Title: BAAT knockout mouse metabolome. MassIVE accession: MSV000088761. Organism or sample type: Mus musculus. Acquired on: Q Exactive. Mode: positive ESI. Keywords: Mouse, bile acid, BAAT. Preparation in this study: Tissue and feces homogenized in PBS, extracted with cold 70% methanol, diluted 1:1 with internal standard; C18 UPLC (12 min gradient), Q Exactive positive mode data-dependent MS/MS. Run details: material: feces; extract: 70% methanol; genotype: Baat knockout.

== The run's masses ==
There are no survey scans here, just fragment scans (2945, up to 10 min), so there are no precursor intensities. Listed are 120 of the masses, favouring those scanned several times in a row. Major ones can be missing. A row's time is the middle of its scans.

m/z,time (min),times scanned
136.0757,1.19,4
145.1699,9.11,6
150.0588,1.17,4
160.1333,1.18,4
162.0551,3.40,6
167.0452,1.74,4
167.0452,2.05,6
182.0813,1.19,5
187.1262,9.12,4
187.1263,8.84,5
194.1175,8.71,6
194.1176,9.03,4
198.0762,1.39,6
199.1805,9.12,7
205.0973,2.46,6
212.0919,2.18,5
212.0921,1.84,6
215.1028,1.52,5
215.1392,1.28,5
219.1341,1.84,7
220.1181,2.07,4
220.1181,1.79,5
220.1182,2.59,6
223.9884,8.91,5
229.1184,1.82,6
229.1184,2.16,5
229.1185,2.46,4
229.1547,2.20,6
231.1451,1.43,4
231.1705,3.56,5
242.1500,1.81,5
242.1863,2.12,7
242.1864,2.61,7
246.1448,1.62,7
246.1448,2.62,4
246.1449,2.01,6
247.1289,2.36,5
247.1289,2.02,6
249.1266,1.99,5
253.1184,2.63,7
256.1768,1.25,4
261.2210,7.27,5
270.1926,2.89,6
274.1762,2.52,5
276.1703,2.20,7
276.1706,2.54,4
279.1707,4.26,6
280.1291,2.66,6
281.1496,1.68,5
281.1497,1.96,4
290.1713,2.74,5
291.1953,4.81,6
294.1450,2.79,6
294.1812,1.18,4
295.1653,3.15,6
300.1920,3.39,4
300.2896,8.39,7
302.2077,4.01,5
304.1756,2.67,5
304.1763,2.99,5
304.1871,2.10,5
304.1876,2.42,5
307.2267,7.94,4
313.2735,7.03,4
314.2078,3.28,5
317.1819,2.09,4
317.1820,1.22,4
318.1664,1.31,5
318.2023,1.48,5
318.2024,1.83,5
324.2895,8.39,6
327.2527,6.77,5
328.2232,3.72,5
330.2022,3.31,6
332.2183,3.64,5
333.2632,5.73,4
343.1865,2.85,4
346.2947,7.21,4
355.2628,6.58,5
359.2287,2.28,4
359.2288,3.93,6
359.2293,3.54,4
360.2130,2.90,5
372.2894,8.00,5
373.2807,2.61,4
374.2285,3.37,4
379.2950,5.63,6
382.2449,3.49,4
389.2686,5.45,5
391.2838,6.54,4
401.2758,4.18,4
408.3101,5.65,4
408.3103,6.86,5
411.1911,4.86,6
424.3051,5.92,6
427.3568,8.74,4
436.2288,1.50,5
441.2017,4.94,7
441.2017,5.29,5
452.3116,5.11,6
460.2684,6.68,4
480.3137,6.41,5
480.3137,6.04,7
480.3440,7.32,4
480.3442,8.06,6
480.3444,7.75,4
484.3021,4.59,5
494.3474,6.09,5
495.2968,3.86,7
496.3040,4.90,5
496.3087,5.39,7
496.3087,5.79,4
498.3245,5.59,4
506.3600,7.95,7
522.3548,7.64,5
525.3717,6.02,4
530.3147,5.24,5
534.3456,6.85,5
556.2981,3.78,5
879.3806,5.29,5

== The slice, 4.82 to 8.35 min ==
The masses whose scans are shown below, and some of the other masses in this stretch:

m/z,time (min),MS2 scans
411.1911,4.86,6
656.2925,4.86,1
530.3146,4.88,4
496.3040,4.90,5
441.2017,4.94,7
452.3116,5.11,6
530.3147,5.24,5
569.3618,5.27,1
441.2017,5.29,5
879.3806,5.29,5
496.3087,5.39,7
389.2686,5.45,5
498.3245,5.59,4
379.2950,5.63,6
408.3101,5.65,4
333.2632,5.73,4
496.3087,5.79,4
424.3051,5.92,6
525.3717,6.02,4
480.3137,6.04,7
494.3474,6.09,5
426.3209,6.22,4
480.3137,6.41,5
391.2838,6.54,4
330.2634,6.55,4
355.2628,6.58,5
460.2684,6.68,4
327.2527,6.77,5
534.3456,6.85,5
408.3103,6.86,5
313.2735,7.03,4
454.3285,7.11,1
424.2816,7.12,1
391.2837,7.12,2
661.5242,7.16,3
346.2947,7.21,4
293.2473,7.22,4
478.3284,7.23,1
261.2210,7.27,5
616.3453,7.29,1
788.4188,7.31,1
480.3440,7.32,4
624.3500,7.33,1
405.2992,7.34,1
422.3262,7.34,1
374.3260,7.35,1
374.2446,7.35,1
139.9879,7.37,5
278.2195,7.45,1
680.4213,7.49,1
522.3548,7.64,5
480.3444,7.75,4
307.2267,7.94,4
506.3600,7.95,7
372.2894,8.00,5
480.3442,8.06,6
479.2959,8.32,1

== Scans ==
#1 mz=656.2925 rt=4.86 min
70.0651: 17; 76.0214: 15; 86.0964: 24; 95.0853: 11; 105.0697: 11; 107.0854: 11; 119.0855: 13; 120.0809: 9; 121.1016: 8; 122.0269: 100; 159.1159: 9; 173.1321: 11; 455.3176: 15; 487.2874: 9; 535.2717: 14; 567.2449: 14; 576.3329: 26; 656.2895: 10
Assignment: Fragments with one fitting formula: 173.1321 C13H17+, 121.1016 C9H13+, 120.0809 C8H10N+, 119.0855 C9H11+, 107.0854 C8H11+, 105.0697 C8H9+, 95.0853 C7H11+, 86.0964 C5H12N+, 70.0651 C4H8N+. No confident formula. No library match.

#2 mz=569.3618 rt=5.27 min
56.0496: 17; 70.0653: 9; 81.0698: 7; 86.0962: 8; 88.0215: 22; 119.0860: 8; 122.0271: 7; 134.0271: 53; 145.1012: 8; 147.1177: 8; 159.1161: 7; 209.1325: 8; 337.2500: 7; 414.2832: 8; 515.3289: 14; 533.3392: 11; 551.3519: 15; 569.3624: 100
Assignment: Losses from the precursor: H2O to 551.3519, 3 H2O to 515.3289. Fragments with one fitting formula: 159.1161 C12H15+, 145.1012 C11H13+, 119.0860 C9H11+, 86.0962 C5H12N+, 81.0698 C6H9+, 70.0653 C4H8N+, 56.0496 C3H6N+. No confident formula. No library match.

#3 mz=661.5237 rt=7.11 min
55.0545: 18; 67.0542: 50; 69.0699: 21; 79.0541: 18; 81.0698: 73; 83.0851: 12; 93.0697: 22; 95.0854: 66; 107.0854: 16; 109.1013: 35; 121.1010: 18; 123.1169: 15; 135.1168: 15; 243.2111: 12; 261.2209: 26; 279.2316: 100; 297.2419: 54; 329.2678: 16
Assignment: Ion formula probably C37H73O9+. Another ion of the same compound would help confirm this. (p = 0.81).
Peak assignments: 55.0545 C4H7+ | 67.0542 C5H7+ | 69.0699 C5H9+ | 79.0541 C6H7+ | 81.0698 C6H9+ | 83.0851 C6H11+ | 93.0697 C7H9+ | 95.0854 C7H11+ | 107.0854 C8H11+ | 109.1013 C8H13+ | 121.1010 C9H13+ | 123.1169 C9H15+ | 135.1168 C10H15+ | 243.2111 C18H27+ | 261.2209 C18H29O+ | 279.2316 C18H31O2+ | 297.2419 C18H33O3+ | 329.2678 C19H37O4+

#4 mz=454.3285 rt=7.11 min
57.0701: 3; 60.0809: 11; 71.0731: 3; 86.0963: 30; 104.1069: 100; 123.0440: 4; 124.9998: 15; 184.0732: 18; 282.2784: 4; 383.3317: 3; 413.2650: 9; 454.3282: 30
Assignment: Probably LPC O-14:0, C22H48NO6P, as [M+H]+. (p = 0.80).
Peak assignments: 60.0809 C3H10N+ | 86.0963 C5H12N+ | 104.1069 C5H14NO+ | 124.9998 C2H6O4P+ | 184.0732 C5H15NO4P+ | 454.3282 C22H49NO6P+ precursor

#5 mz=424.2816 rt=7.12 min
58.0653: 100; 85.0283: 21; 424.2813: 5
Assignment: Candidate ion formulas, none certain: C20H43NO6P+, score 0.65. Top candidate: [M+H]+ of C20H42NO6P. Assuming C20H43NO6P+: fragment formulas: 85.0283 C4H5O2+, 58.0653 C3H8N+. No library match.

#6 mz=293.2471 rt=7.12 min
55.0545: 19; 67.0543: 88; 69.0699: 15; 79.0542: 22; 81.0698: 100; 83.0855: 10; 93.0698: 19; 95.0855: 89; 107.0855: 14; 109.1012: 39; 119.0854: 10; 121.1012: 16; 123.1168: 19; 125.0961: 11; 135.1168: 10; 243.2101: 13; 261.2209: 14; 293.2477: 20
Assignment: A weak lead: FA 18:3 methyl ester, C19H32O2, [M+H]+. (p = 0.59).
Peak assignments: 55.0545 C4H7+ | 67.0543 C5H7+ | 69.0699 C5H9+ | 79.0542 C6H7+ | 81.0698 C6H9+ | 83.0855 C6H11+ | 93.0698 C7H9+ | 95.0855 C7H11+ | 107.0855 C8H11+ | 109.1012 C8H13+ | 119.0854 C9H11+ | 121.1012 C9H13+ | 123.1168 C9H15+ | 125.0961 C8H13O+ | 135.1168 C10H15+ | 243.2101 C18H27+ | 261.2209 C18H29O+ (loss of CH4O) | 293.2477 C19H33O2+ precursor

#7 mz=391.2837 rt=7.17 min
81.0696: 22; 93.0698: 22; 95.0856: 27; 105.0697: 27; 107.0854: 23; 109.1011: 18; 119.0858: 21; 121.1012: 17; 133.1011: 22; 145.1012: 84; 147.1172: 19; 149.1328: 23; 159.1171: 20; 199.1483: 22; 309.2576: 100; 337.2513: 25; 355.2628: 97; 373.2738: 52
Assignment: Ion C24H39O4+, likely [M+H]+ of C24H38O4; structure open. (p = 0.93).
Peak assignments: 81.0696 C6H9+ | 93.0698 C7H9+ | 95.0856 C7H11+ | 105.0697 C8H9+ | 107.0854 C8H11+ | 109.1011 C8H13+ | 119.0858 C9H11+ | 121.1012 C9H13+ | 133.1011 C10H13+ | 145.1012 C11H13+ | 147.1172 C11H15+ | 149.1328 C11H17+ | 159.1171 C12H15+ | 199.1483 C15H19+ | 309.2576 C23H33+ | 337.2513 C24H33O+ (loss of 3 H2O) | 355.2628 C24H35O2+ (loss of 2 H2O) | 373.2738 C24H37O3+ (loss of H2O)

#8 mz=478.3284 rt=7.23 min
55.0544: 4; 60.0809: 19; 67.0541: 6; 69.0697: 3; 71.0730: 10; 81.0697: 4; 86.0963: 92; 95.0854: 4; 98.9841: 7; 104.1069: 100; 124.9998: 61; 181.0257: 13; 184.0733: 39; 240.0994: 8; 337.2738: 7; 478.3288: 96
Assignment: A weak lead: LPC O-16:2, C24H48NO6P, [M+H]+. (p = 0.51).
Peak assignments: 60.0809 C3H10N+ | 67.0541 C5H7+ | 81.0697 C6H9+ | 86.0963 C5H12N+ | 95.0854 C7H11+ | 98.9841 H4O4P+ | 104.1069 C5H14NO+ | 124.9998 C2H6O4P+ | 181.0257 C5H10O5P+ | 184.0733 C5H15NO4P+ | 240.0994 C8H19NO5P+ | 337.2738 C21H37O3+ | 478.3288 C24H49NO6P+ precursor

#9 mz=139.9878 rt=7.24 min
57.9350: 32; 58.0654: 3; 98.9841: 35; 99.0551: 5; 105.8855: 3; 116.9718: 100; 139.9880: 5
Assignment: Likely inorganic or metal-containing ion. (p = 0.80)

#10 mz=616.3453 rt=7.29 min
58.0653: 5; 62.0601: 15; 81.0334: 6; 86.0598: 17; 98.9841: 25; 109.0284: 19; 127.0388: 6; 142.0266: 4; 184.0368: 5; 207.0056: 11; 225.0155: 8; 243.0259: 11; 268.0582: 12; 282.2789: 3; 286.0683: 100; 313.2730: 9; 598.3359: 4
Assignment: Ion C27H55NO12P+, likely [M+H]+ of C27H54NO12P; structure open. (p = 0.86).
Chance of each structure for C27H54NO12P [M+H]+: CCCCCCCCCCCCCCCC(=O)OCC(O)COC1OC(COP(=O)(O)OCCN)C(O)C(O)C1O (in silico), p=0.17 | none of these, p=0.83
Peak assignments: 58.0653 C3H8N+ | 62.0601 C2H8NO+ | 81.0334 C5H5O+ | 86.0598 C4H8NO+ | 98.9841 H4O4P+ | 109.0284 C6H5O2+ | 127.0388 C6H7O3+ | 142.0266 C2H9NO4P+ | 184.0368 C4H11NO5P+ | 207.0056 C6H8O6P+ | 225.0155 C6H10O7P+ | 243.0259 C6H12O8P+ | 268.0582 C8H15NO7P+ | 286.0683 C8H17NO8P+ | 313.2730 C19H37O3+ | 598.3359 C27H53NO11P+ (loss of H2O)

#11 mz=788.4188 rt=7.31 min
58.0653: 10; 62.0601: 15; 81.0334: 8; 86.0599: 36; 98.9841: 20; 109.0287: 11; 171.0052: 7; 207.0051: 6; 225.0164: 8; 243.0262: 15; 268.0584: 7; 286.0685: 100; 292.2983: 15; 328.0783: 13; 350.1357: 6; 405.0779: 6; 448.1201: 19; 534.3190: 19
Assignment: Fragments with one fitting formula: 109.0287 C6H5O2+, 86.0599 C4H8NO+, 81.0334 C5H5O+, 62.0601 C2H8NO+, 58.0653 C3H8N+. No confident formula. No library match.

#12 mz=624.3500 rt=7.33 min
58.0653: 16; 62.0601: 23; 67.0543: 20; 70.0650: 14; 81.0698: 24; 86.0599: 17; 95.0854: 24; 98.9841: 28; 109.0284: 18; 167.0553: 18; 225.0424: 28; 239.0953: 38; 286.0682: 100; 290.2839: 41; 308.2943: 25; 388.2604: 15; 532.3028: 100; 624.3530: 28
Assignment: Fragments with one fitting formula: 109.0284 C6H5O2+, 95.0854 C7H11+, 86.0599 C4H8NO+, 81.0698 C6H9+, 70.0650 C4H8N+, 67.0543 C5H7+, 62.0601 C2H8NO+, 58.0653 C3H8N+. No confident formula. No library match.

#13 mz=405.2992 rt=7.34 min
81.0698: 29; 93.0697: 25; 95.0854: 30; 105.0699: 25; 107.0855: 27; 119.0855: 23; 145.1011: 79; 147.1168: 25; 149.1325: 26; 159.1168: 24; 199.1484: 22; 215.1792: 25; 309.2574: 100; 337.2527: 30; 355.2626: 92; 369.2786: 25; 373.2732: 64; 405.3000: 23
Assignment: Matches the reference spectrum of methyl (3alpha)-3-hydroxy-12-oxocholan-24-oate. Formula C25H40O4, ion [M+H]+, structure COC(=O)CCC(C)C1CCC2C3CCC4CC(O)CCC4(C)C3CC(=O)C12C.
Peak assignments: 81.0698 C6H9+ | 93.0697 C7H9+ | 95.0854 C7H11+ | 105.0699 C8H9+ | 107.0855 C8H11+ | 119.0855 C9H11+ | 145.1011 C11H13+ | 147.1168 C11H15+ | 149.1325 C11H17+ | 159.1168 C12H15+ | 199.1484 C15H19+ | 215.1792 C16H23+ | 309.2574 C23H33+ | 337.2527 C24H33O+ | 355.2626 C24H35O2+ | 369.2786 C25H37O2+ (loss of 2 H2O) | 373.2732 C24H37O3+ (loss of CH4O) | 405.3000 C25H41O4+ precursor

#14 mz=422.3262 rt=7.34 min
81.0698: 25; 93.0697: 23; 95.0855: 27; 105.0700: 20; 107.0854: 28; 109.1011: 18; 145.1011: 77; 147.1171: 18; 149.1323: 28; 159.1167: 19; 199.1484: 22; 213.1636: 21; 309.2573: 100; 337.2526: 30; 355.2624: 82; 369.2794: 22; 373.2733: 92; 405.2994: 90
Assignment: Comes out with scan 13, and together they fit one molecule, C25H40O4, as [M+H]+ there and [M+NH4]+ here. Likely methyl (3alpha)-3-hydroxy-12-oxocholan-24-oate, COC(=O)CCC(C)C1CCC2C3CCC4CC(O)CCC4(C)C3CC(=O)C12C or a close isomer (C25H40O4, [M+NH4]+). (p = 0.89).
Chance of each structure for C25H40O4 [M+NH4]+: methyl (3alpha)-3-hydroxy-12-oxocholan-24-oate, COC(=O)CCC(C)C1CCC2C3CCC4CC(O)CCC4(C)C3CC(=O)C12C, p=0.35 | COC1CCC2(C)C(CCC3C2CC(=O)C2(C)C(C(C)CCC(=O)O)CCC32)C1, p=0.09 | COC(=O)CCC(C)C1CCC2C3CCC4CCCCC4(C)C3C(O)C(=O)C12C, p=0.03 | none of these, p=0.53
Peak assignments: 81.0698 C6H9+ | 93.0697 C7H9+ | 95.0855 C7H11+ | 105.0700 C8H9+ | 107.0854 C8H11+ | 109.1011 C8H13+ | 145.1011 C11H13+ | 147.1171 C11H15+ | 149.1323 C11H17+ | 159.1167 C12H15+ | 199.1484 C15H19+ | 213.1636 C16H21+ | 309.2573 C23H33+ | 337.2526 C24H33O+ | 355.2624 C24H35O2+ | 369.2794 C25H37O2+ (loss of 2 H2O + NH3) | 373.2733 C24H37O3+ | 405.2994 C25H41O4+ (loss of NH3)

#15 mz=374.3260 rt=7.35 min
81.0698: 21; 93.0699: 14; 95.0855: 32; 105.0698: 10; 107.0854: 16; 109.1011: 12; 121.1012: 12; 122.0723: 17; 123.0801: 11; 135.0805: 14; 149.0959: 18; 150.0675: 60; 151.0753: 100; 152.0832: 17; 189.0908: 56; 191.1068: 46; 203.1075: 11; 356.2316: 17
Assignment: Ion formula probably C21H44NO4+. This scan alone may not settle the call. (p = 0.89).
Peak assignments: 81.0698 C6H9+ | 93.0699 C7H9+ | 95.0855 C7H11+ | 105.0698 C8H9+ | 107.0854 C8H11+ | 109.1011 C8H13+ | 121.1012 C9H13+ | 122.0723 C8H10O+• | 123.0801 C8H11O+ | 135.0805 C9H11O+ | 149.0959 C10H13O+ | 151.0753 C9H11O2+ | 152.0832 C9H12O2+•

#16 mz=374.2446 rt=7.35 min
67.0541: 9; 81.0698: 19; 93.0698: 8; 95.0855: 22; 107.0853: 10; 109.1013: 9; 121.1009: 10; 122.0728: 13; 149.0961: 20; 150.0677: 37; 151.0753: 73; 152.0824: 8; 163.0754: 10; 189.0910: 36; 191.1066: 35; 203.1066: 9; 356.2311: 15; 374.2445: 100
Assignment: Fragments with one fitting formula: 149.0961 C10H13O+, 121.1009 C9H13+, 109.1013 C8H13+, 107.0853 C8H11+, 95.0855 C7H11+, 93.0698 C7H9+, 81.0698 C6H9+, 67.0541 C5H7+. Candidate ion formulas, none certain: C19H37NO4P+, score 0.37; C21H32N3O3+, score 0.17. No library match.

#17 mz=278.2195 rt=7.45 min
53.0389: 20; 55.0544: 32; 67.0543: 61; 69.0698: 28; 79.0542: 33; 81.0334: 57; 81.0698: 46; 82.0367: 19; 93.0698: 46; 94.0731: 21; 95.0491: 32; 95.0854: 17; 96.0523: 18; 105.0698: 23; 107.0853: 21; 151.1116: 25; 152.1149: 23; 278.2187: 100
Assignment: The ion is C18H29O2+. The selected precursor is its M+1 isotope peak. (p = 0.97)

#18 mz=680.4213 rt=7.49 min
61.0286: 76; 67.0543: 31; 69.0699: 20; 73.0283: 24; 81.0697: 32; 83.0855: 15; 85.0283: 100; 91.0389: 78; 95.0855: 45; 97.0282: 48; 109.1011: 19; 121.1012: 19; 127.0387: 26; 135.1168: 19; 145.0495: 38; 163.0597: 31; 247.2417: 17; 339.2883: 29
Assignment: Ion formula probably C33H62NO13+.
Peak assignments: 61.0286 C2H5O2+ | 67.0543 C5H7+ | 69.0699 C5H9+ | 73.0283 C3H5O2+ | 81.0697 C6H9+ | 83.0855 C6H11+ | 85.0283 C4H5O2+ | 91.0389 C3H7O3+ | 95.0855 C7H11+ | 97.0282 C5H5O2+ | 109.1011 C8H13+ | 121.1012 C9H13+ | 127.0387 C6H7O3+ | 135.1168 C10H15+ | 145.0495 C6H9O4+ | 163.0597 C6H11O5+ | 247.2417 C18H31+ | 339.2883 C21H39O3+

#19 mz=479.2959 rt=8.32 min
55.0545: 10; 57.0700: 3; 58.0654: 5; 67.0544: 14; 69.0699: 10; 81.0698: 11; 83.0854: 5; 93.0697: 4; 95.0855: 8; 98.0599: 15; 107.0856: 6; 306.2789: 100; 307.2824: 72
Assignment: Ion formula probably C23H45NO7P+. The selected precursor is its M+1 isotope peak. (p = 0.76)

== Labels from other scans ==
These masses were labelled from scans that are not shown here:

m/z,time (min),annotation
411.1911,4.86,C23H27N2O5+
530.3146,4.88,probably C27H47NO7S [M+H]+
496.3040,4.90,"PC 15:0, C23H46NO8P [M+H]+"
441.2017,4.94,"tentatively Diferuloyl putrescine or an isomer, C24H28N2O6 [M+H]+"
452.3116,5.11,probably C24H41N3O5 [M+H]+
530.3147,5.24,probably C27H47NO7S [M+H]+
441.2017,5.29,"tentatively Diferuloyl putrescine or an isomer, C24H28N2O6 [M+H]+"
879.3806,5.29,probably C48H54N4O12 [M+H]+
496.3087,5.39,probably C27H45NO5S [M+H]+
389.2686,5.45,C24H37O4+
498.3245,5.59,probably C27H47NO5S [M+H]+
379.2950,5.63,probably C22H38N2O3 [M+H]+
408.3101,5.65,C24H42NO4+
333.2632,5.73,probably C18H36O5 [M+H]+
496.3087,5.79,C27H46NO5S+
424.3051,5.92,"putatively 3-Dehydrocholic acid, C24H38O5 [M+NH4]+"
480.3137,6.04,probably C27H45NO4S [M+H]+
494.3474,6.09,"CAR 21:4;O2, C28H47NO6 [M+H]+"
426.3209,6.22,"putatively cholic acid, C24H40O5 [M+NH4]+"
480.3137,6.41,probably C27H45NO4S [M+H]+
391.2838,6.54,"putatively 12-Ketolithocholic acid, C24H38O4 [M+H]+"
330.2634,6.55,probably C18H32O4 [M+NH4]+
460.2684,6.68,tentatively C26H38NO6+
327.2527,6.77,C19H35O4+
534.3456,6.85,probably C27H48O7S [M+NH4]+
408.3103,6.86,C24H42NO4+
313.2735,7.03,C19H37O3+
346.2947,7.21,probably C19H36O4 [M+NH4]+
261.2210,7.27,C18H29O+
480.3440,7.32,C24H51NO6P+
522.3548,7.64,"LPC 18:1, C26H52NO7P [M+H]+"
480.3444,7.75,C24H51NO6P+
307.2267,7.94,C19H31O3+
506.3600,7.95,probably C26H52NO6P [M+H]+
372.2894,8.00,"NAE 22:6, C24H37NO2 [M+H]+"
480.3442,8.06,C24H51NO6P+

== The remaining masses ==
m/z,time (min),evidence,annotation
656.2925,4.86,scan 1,not assigned
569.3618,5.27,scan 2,not assigned
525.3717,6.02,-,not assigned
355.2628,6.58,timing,probably [M+H-2H2O]+ of the molecule that gives 391.2838 (putatively 12-Ketolithocholic acid)
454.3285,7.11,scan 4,"likely LPC O-14:0, C22H48NO6P [M+H]+"
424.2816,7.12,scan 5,not assigned
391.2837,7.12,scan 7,probably C24H38O4 [M+H]+
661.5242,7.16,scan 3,tentatively C37H73O9+
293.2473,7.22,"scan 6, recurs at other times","tentatively FA 18:3 methyl ester, C19H32O2 [M+H]+ (perhaps background, or a peak's tail)"
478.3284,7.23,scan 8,"tentatively LPC O-16:2, C24H48NO6P [M+H]+"
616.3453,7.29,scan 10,probably C27H54NO12P [M+H]+
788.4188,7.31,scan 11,not assigned
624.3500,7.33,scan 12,not assigned
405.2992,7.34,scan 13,"putatively methyl (3alpha)-3-hydroxy-12-oxocholan-24-oate, C25H40O4 [M+H]+"
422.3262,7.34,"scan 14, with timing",probably [M+NH4]+ of the molecule that gives 405.2992 (C25H40O4)
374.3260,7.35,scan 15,tentatively C21H44NO4+
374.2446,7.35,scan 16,not assigned
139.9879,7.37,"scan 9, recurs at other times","probably an inorganic or metal-containing ion (perhaps background, or a peak's tail)"
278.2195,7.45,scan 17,perhaps an isotope peak of C18H29O2+
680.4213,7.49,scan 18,tentatively C33H62NO13+
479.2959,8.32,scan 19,perhaps an isotope peak of C23H45NO7P+

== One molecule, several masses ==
- At 6.54 min, 2 masses probably come from one molecule, putatively 12-Ketolithocholic acid (C24H38O4): 391.2838 [M+H]+ and 355.2628 [M+H-2H2O]+.
- At 7.34 min, 2 masses probably come from one molecule, putatively methyl (3alpha)-3-hydroxy-12-oxocholan-24-oate (C25H40O4): 405.2992 [M+H]+ and 422.3262 [M+NH4]+.